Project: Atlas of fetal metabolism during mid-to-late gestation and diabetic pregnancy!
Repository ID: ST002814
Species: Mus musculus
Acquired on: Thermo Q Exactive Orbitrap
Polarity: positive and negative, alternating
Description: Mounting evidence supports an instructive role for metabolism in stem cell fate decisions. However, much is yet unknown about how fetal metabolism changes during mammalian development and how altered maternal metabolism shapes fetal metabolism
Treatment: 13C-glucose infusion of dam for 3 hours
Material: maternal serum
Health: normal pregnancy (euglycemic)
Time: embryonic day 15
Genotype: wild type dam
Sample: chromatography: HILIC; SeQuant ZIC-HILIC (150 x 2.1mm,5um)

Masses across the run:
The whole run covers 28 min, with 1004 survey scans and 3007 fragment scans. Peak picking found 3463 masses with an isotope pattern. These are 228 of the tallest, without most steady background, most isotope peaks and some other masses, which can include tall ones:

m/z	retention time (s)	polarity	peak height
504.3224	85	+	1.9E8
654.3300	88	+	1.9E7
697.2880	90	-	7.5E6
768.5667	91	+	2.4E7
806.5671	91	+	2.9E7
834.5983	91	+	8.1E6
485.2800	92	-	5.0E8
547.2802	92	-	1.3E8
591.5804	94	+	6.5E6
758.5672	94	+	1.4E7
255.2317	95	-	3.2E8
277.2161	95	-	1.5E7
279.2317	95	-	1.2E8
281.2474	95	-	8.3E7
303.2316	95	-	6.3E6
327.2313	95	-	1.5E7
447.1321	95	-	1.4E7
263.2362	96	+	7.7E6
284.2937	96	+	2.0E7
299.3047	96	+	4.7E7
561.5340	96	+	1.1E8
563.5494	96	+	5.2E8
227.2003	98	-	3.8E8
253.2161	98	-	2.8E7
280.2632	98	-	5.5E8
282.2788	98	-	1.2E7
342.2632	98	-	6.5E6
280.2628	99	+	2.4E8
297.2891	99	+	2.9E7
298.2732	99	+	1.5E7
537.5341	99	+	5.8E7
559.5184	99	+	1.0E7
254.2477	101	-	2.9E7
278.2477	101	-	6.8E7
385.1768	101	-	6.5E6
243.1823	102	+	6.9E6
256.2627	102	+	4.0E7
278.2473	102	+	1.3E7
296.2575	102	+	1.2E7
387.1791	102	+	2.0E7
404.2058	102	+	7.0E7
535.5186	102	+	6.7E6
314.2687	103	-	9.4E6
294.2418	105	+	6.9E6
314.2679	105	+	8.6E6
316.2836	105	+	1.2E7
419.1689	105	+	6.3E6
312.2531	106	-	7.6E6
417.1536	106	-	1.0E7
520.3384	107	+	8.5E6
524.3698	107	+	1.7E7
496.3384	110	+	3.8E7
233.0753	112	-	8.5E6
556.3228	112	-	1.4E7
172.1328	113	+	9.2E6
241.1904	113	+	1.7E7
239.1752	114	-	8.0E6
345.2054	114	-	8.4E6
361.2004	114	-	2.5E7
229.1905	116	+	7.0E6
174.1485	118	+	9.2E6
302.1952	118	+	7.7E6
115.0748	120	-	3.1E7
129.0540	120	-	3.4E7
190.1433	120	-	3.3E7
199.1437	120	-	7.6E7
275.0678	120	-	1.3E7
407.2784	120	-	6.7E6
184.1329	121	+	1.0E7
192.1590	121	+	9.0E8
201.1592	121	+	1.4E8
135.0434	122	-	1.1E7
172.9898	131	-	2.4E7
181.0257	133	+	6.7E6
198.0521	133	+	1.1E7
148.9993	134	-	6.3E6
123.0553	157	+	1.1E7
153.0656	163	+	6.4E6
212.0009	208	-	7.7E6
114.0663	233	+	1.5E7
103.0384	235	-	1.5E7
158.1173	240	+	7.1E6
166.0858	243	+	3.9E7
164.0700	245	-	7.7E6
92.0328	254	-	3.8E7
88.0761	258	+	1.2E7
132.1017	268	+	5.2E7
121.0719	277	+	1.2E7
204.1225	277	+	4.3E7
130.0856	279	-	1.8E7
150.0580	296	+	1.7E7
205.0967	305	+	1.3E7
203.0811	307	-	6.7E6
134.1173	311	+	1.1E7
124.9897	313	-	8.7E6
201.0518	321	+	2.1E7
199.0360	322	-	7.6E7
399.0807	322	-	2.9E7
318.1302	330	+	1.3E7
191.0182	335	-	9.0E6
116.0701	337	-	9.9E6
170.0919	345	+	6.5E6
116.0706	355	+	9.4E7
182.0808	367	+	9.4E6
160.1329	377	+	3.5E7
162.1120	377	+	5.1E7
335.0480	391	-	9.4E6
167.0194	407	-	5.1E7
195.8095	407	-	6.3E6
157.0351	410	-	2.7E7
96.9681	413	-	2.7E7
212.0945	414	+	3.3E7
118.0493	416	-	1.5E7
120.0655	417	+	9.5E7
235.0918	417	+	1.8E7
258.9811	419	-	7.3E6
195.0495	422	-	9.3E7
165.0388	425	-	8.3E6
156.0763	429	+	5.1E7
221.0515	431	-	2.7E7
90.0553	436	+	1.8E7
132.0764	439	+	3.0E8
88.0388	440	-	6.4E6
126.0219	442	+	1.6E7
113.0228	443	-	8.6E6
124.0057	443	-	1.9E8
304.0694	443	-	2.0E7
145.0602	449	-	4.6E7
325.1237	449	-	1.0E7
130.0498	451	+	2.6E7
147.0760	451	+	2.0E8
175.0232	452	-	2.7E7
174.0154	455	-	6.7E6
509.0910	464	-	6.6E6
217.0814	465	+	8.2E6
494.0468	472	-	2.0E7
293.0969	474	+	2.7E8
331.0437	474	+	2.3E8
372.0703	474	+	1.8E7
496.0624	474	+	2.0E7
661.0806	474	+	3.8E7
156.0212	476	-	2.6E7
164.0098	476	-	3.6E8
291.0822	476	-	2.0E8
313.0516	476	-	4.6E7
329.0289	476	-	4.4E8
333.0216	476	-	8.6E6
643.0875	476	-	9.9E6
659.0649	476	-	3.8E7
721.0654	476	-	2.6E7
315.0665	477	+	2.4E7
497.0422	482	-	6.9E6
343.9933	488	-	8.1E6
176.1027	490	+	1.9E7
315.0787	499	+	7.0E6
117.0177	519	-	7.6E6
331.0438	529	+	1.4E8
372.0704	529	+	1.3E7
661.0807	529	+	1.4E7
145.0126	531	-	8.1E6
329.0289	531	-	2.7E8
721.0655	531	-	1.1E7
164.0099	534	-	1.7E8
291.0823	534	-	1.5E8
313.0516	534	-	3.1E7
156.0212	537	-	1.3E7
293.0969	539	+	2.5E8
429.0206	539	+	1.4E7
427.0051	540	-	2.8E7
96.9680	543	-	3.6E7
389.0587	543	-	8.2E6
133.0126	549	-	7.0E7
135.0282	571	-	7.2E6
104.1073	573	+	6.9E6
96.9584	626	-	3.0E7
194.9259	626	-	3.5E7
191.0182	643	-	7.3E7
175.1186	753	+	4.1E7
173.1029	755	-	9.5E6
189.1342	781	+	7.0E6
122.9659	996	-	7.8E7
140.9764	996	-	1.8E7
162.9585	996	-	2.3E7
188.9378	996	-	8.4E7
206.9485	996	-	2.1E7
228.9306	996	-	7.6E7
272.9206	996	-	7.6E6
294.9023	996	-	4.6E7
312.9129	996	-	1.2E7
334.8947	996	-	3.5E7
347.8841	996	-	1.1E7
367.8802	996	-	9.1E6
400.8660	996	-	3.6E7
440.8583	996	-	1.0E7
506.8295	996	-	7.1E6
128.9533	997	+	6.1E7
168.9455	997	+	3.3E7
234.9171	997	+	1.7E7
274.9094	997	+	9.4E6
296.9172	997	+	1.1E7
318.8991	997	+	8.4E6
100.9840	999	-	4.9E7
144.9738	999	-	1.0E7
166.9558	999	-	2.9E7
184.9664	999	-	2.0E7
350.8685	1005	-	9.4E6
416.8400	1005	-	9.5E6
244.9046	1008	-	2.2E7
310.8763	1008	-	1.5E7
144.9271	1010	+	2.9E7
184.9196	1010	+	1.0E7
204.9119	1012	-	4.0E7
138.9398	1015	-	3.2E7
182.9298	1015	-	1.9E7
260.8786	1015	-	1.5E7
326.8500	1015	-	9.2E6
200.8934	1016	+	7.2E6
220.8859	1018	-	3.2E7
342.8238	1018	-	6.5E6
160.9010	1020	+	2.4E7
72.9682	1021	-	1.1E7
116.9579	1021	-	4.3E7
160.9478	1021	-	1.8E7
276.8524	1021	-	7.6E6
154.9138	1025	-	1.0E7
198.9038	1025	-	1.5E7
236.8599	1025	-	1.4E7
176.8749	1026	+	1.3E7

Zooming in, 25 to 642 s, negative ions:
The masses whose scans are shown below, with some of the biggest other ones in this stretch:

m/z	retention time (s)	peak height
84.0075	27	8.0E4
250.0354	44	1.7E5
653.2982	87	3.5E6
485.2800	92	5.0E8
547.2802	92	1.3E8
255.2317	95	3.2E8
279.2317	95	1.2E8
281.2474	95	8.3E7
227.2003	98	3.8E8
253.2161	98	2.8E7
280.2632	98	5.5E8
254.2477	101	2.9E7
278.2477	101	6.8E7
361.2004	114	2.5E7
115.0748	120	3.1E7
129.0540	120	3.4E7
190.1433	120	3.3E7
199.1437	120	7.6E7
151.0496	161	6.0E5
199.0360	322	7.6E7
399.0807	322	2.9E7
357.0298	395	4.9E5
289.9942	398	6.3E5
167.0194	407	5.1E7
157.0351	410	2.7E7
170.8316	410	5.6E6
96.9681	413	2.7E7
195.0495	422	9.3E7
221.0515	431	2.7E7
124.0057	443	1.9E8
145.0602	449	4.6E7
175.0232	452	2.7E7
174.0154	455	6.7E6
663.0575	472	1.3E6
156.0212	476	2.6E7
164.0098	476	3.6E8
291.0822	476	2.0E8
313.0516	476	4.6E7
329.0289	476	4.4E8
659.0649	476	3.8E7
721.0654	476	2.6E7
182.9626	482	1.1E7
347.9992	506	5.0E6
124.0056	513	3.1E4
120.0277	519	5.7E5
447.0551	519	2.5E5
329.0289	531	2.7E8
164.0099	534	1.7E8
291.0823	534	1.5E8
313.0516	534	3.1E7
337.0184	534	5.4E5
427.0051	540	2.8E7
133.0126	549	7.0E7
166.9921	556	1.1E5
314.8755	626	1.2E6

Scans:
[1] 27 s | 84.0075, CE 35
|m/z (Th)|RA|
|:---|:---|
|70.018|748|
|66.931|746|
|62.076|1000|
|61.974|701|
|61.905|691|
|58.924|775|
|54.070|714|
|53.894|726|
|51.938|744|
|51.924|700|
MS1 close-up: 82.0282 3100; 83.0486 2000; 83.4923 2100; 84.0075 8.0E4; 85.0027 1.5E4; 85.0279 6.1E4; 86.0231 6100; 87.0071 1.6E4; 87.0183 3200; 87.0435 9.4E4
Likely inorganic or metal-containing ion.

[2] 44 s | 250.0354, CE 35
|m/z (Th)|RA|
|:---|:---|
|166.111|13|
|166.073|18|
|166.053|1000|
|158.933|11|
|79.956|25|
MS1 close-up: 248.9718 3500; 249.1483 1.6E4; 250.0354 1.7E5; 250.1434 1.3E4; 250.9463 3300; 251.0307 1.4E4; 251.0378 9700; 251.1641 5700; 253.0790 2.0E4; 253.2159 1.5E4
Ion C8H9FNO7-; neutral C8H10FNO7, RDBE 4; structure open.
Fragment ions:
  166.053 C5H9FNO4- (C3O3 lost)

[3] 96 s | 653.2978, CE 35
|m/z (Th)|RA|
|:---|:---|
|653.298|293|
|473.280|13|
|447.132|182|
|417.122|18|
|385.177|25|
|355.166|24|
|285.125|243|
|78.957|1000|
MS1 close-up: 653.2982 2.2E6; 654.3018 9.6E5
Best ion formula, uncertain: C33H51O9P2-. Some main peaks are unassigned, so the spectrum may be mixed.

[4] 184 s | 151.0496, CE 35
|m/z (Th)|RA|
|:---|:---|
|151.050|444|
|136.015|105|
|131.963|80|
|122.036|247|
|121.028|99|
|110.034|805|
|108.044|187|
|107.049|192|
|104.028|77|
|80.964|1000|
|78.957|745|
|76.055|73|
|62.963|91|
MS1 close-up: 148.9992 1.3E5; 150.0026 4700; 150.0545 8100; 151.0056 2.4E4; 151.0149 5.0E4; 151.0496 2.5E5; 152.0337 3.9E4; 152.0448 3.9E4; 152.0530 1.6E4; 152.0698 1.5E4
Precursor loses HNCO to 108.044. Fragments with one fitting formula: 122.036 C5H4N3O-. No formula scored well. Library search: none.

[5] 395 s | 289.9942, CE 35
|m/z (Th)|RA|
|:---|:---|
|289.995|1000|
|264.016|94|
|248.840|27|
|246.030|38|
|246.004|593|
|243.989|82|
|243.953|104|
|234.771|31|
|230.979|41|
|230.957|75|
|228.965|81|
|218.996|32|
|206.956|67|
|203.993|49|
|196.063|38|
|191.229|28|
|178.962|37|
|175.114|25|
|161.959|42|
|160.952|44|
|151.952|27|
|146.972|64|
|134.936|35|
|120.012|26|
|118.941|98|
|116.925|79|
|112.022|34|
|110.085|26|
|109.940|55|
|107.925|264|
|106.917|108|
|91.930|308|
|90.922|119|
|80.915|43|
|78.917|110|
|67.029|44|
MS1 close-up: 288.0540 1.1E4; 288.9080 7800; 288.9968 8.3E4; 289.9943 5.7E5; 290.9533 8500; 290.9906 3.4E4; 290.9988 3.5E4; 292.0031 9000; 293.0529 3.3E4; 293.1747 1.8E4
Likely inorganic or metal-containing ion.

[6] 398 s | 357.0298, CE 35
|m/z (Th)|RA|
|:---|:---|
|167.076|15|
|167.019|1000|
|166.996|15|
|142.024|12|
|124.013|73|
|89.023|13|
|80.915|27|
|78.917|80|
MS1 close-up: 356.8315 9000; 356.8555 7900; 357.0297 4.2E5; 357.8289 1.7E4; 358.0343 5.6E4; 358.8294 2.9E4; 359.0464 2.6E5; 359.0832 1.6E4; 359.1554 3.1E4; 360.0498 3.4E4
Composition C10H6N8NaO6-; not identified further. Another ion of the same compound would help confirm this.

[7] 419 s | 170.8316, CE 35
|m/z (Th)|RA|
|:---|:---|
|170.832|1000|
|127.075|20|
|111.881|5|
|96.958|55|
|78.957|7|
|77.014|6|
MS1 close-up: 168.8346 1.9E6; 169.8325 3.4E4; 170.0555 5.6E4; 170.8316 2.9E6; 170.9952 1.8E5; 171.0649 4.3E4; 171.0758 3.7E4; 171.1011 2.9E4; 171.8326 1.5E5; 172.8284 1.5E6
Likely inorganic or metal-containing ion.

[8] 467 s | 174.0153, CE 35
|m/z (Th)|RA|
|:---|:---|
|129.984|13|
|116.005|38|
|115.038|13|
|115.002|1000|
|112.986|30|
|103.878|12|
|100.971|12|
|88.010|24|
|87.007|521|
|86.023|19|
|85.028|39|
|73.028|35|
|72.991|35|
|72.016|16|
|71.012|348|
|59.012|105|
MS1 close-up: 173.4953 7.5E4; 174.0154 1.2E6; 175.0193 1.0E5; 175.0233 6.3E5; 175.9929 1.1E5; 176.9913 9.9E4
Formula only (level 4): C4H5N3O5, [M-H]-.

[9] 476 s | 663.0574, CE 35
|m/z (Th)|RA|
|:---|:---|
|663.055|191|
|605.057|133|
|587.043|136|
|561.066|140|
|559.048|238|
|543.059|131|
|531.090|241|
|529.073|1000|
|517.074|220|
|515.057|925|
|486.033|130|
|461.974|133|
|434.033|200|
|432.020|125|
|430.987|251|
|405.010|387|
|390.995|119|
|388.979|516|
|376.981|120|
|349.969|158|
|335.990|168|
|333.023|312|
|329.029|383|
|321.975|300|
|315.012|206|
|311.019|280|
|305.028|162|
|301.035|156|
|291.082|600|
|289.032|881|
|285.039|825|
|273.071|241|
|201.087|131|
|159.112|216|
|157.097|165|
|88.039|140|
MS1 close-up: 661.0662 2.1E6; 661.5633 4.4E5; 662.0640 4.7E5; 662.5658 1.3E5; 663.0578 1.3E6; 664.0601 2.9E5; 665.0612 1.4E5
Ranked ion formulas (unconfirmed): C24H24O20P- 0.44. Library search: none.

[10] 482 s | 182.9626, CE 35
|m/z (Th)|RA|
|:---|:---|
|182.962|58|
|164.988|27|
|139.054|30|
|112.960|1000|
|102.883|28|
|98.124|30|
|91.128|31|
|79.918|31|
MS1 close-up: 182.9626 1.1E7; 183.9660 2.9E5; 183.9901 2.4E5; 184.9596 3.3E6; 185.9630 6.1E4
Likely inorganic or metal-containing ion.

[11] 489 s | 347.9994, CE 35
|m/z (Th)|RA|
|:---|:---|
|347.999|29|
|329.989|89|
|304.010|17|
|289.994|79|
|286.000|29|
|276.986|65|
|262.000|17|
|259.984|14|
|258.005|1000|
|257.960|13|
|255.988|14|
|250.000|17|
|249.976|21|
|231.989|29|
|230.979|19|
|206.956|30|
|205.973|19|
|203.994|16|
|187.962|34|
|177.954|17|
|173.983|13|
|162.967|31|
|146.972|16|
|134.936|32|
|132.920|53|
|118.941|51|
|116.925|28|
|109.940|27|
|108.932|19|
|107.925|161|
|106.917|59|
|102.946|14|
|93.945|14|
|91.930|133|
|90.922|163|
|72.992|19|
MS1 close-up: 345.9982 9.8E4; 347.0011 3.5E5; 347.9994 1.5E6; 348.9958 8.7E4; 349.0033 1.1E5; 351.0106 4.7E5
Likely inorganic or metal-containing ion.

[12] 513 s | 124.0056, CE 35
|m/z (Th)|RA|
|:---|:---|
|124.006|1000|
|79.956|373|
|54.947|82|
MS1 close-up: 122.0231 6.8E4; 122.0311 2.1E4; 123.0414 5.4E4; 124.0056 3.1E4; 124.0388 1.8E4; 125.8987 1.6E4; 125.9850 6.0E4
Likely inorganic or metal-containing ion. This scan alone may not settle the call.

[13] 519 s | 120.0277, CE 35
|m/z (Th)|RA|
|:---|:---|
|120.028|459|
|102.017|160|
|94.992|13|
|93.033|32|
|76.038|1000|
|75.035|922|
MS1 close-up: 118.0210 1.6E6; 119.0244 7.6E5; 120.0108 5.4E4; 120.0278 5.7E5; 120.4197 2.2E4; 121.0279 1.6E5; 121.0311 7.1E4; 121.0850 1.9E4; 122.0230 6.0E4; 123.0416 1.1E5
Precursor loses H2O to 102.017, CO2 to 76.038. No formula scored well. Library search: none.

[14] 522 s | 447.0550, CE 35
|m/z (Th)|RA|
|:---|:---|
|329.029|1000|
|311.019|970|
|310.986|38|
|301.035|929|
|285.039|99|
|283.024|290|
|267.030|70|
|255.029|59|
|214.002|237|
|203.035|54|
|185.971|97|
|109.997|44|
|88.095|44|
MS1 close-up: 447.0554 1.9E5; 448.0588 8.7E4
Best ion formula, uncertain: C20H15O12-.
Fragment ions:
  203.035 C11H7O4-
  301.035 C15H9O7- (C5H6O5 lost)
  329.029 C16H9O8- (C4H6O4 lost)

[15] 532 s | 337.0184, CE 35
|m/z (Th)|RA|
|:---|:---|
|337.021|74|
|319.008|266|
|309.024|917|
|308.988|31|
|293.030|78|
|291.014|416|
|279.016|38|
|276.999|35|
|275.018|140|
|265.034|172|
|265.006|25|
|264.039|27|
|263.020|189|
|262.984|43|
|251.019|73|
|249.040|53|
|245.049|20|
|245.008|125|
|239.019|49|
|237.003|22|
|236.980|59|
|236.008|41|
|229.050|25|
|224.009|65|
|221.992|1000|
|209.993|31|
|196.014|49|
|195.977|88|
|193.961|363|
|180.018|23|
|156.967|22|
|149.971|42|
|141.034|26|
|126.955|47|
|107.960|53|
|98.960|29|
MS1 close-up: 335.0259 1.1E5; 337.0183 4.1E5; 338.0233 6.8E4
Precursor loses H2O to 319.008, CO to 309.024, CH2O2 to 291.014, C2H2O3 to 263.020. Ranked ion formulas (unconfirmed): C8H10N4O9P- 0.61. Assuming C8H10N4O9P-: assigned product ions: 319.008 C8H8N4O8P-, 309.024 C7H10N4O8P-, 293.030 C7H10N4O7P-, 291.014 C7H8N4O7P-, 275.018 C7H8N4O6P-, 265.034 C6H10N4O6P-, 262.984 C5H4N4O7P-, 251.019 C5H8N4O6P-, 249.040 C6H10N4O5P-, 239.019 C4H8N4O6P-, 236.980 C6H6O8P-, 236.008 C5H7N3O6P-, 224.009 C4H7N3O6P-, 221.992 C4H5N3O6P-, 196.014 C3H7N3O5P-. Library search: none.

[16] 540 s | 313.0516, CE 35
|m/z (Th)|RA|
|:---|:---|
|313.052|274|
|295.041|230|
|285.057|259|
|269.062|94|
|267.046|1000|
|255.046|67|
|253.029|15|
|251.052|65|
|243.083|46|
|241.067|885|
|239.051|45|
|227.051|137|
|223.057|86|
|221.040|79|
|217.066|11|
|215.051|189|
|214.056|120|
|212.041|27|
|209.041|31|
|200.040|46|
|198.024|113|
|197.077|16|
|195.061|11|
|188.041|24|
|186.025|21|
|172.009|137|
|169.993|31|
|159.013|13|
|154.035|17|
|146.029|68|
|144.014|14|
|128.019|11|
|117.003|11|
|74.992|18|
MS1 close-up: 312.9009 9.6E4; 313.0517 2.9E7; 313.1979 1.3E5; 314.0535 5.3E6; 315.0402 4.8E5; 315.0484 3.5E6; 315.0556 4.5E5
Formula only (level 4): ion C8H13N2O11-; adduct uncertain.
Fragment ions:
  198.024 C4H8NO8- (C4H5NO3 lost)
  200.040 C4H10NO8- (C4H3NO3 lost)
  214.056 C5H12NO8- (C3HNO3 lost)
  215.051 C4H11N2O8- (C4H2O3 lost)
  221.040 C6H9N2O7- (C2H4O4 lost)
  223.057 C6H11N2O7- (C2H2O4 lost)
  227.051 C5H11N2O8- (C3H2O3 lost)
  239.051 C6H11N2O8- (C2H2O3 lost)
  241.067 C6H13N2O8- (C2O3 lost)
  251.052 C7H11N2O8- (CH2O3 lost)
  255.046 C6H11N2O9- (C2H2O2 lost)
  267.046 C7H11N2O9- (CH2O2 lost)
  269.062 C7H13N2O9- (CO2 lost)
  285.057 C7H13N2O10- (CO lost)
  295.041 C8H11N2O10- (H2O lost)
  313.052 C8H13N2O11- precursor

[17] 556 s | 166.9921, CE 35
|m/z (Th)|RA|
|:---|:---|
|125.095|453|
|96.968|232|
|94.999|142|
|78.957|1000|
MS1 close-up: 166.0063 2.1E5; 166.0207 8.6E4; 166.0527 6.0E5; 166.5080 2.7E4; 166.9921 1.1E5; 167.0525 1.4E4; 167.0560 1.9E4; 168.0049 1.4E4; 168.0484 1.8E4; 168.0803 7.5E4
Likely inorganic or metal-containing ion.

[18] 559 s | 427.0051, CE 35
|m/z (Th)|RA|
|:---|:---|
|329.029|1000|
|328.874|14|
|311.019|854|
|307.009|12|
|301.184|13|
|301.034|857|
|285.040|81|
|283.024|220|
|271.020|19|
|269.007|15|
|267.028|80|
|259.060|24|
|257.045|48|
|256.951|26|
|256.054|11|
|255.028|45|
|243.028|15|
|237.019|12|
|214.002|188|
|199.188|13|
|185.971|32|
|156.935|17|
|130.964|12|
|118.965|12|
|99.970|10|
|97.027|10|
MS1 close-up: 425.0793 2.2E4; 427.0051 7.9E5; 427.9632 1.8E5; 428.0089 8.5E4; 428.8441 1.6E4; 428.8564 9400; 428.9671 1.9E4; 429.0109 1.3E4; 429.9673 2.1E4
Ion C10H13N4O11P2-; neutral C10H14N4O11P2, RDBE 7; structure open.
Fragment ions:
  214.002 C6H5N3O4P-
  257.045 C8H10N4O4P- (C2H3O7P lost)
  285.040 C9H10N4O5P- (CH3O6P lost)
  301.034 C9H10N4O6P- (CH3O5P lost)
  329.029 C10H10N4O7P- (H3PO4 lost)

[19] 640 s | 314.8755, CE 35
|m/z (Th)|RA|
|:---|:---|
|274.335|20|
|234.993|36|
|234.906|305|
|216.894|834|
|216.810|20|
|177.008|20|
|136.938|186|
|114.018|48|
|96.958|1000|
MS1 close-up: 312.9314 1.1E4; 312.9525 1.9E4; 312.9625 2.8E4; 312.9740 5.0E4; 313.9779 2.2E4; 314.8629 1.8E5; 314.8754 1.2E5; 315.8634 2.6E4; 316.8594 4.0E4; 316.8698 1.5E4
Likely inorganic or metal-containing ion. The spectrum may be mixed.

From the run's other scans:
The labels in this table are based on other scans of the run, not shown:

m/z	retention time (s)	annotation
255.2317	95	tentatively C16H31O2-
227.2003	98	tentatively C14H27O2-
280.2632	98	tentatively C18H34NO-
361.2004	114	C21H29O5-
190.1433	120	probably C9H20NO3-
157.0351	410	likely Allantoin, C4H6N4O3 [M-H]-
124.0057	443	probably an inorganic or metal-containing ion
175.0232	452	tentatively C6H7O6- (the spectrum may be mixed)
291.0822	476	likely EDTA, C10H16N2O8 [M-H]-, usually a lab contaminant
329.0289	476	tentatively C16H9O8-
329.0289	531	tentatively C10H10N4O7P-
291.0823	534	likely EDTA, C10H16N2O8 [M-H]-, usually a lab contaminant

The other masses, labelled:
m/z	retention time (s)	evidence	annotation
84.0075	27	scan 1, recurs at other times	probably an inorganic or metal-containing ion (perhaps background, or a peak's tail)
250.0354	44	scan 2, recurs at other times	C8H9FNO7- (perhaps background, or a peak's tail)
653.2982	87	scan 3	tentatively C33H51O9P2- (the spectrum may be mixed)
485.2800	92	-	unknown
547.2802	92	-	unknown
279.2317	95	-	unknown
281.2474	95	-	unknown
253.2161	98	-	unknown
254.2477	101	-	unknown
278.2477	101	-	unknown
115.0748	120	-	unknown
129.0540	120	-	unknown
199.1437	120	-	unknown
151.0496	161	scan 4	unknown
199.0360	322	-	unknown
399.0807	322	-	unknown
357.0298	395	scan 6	probably C10H6N8NaO6-
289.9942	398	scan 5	probably an inorganic or metal-containing ion
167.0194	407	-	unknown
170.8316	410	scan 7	probably an inorganic or metal-containing ion
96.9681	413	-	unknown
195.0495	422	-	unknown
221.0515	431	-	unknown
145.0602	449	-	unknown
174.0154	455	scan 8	probably C4H5N3O5 [M-H]-
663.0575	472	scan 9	unknown
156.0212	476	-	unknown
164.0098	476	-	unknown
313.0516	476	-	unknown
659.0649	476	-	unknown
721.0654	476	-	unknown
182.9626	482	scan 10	probably an inorganic or metal-containing ion
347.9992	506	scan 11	probably an inorganic or metal-containing ion
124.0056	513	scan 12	probably an inorganic or metal-containing ion
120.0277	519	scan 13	unknown
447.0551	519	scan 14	tentatively C20H15O12-
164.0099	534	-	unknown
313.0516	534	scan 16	C8H13N2O11-
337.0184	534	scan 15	unknown
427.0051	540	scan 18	C10H13N4O11P2-
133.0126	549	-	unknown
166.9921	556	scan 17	probably an inorganic or metal-containing ion
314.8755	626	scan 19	probably an inorganic or metal-containing ion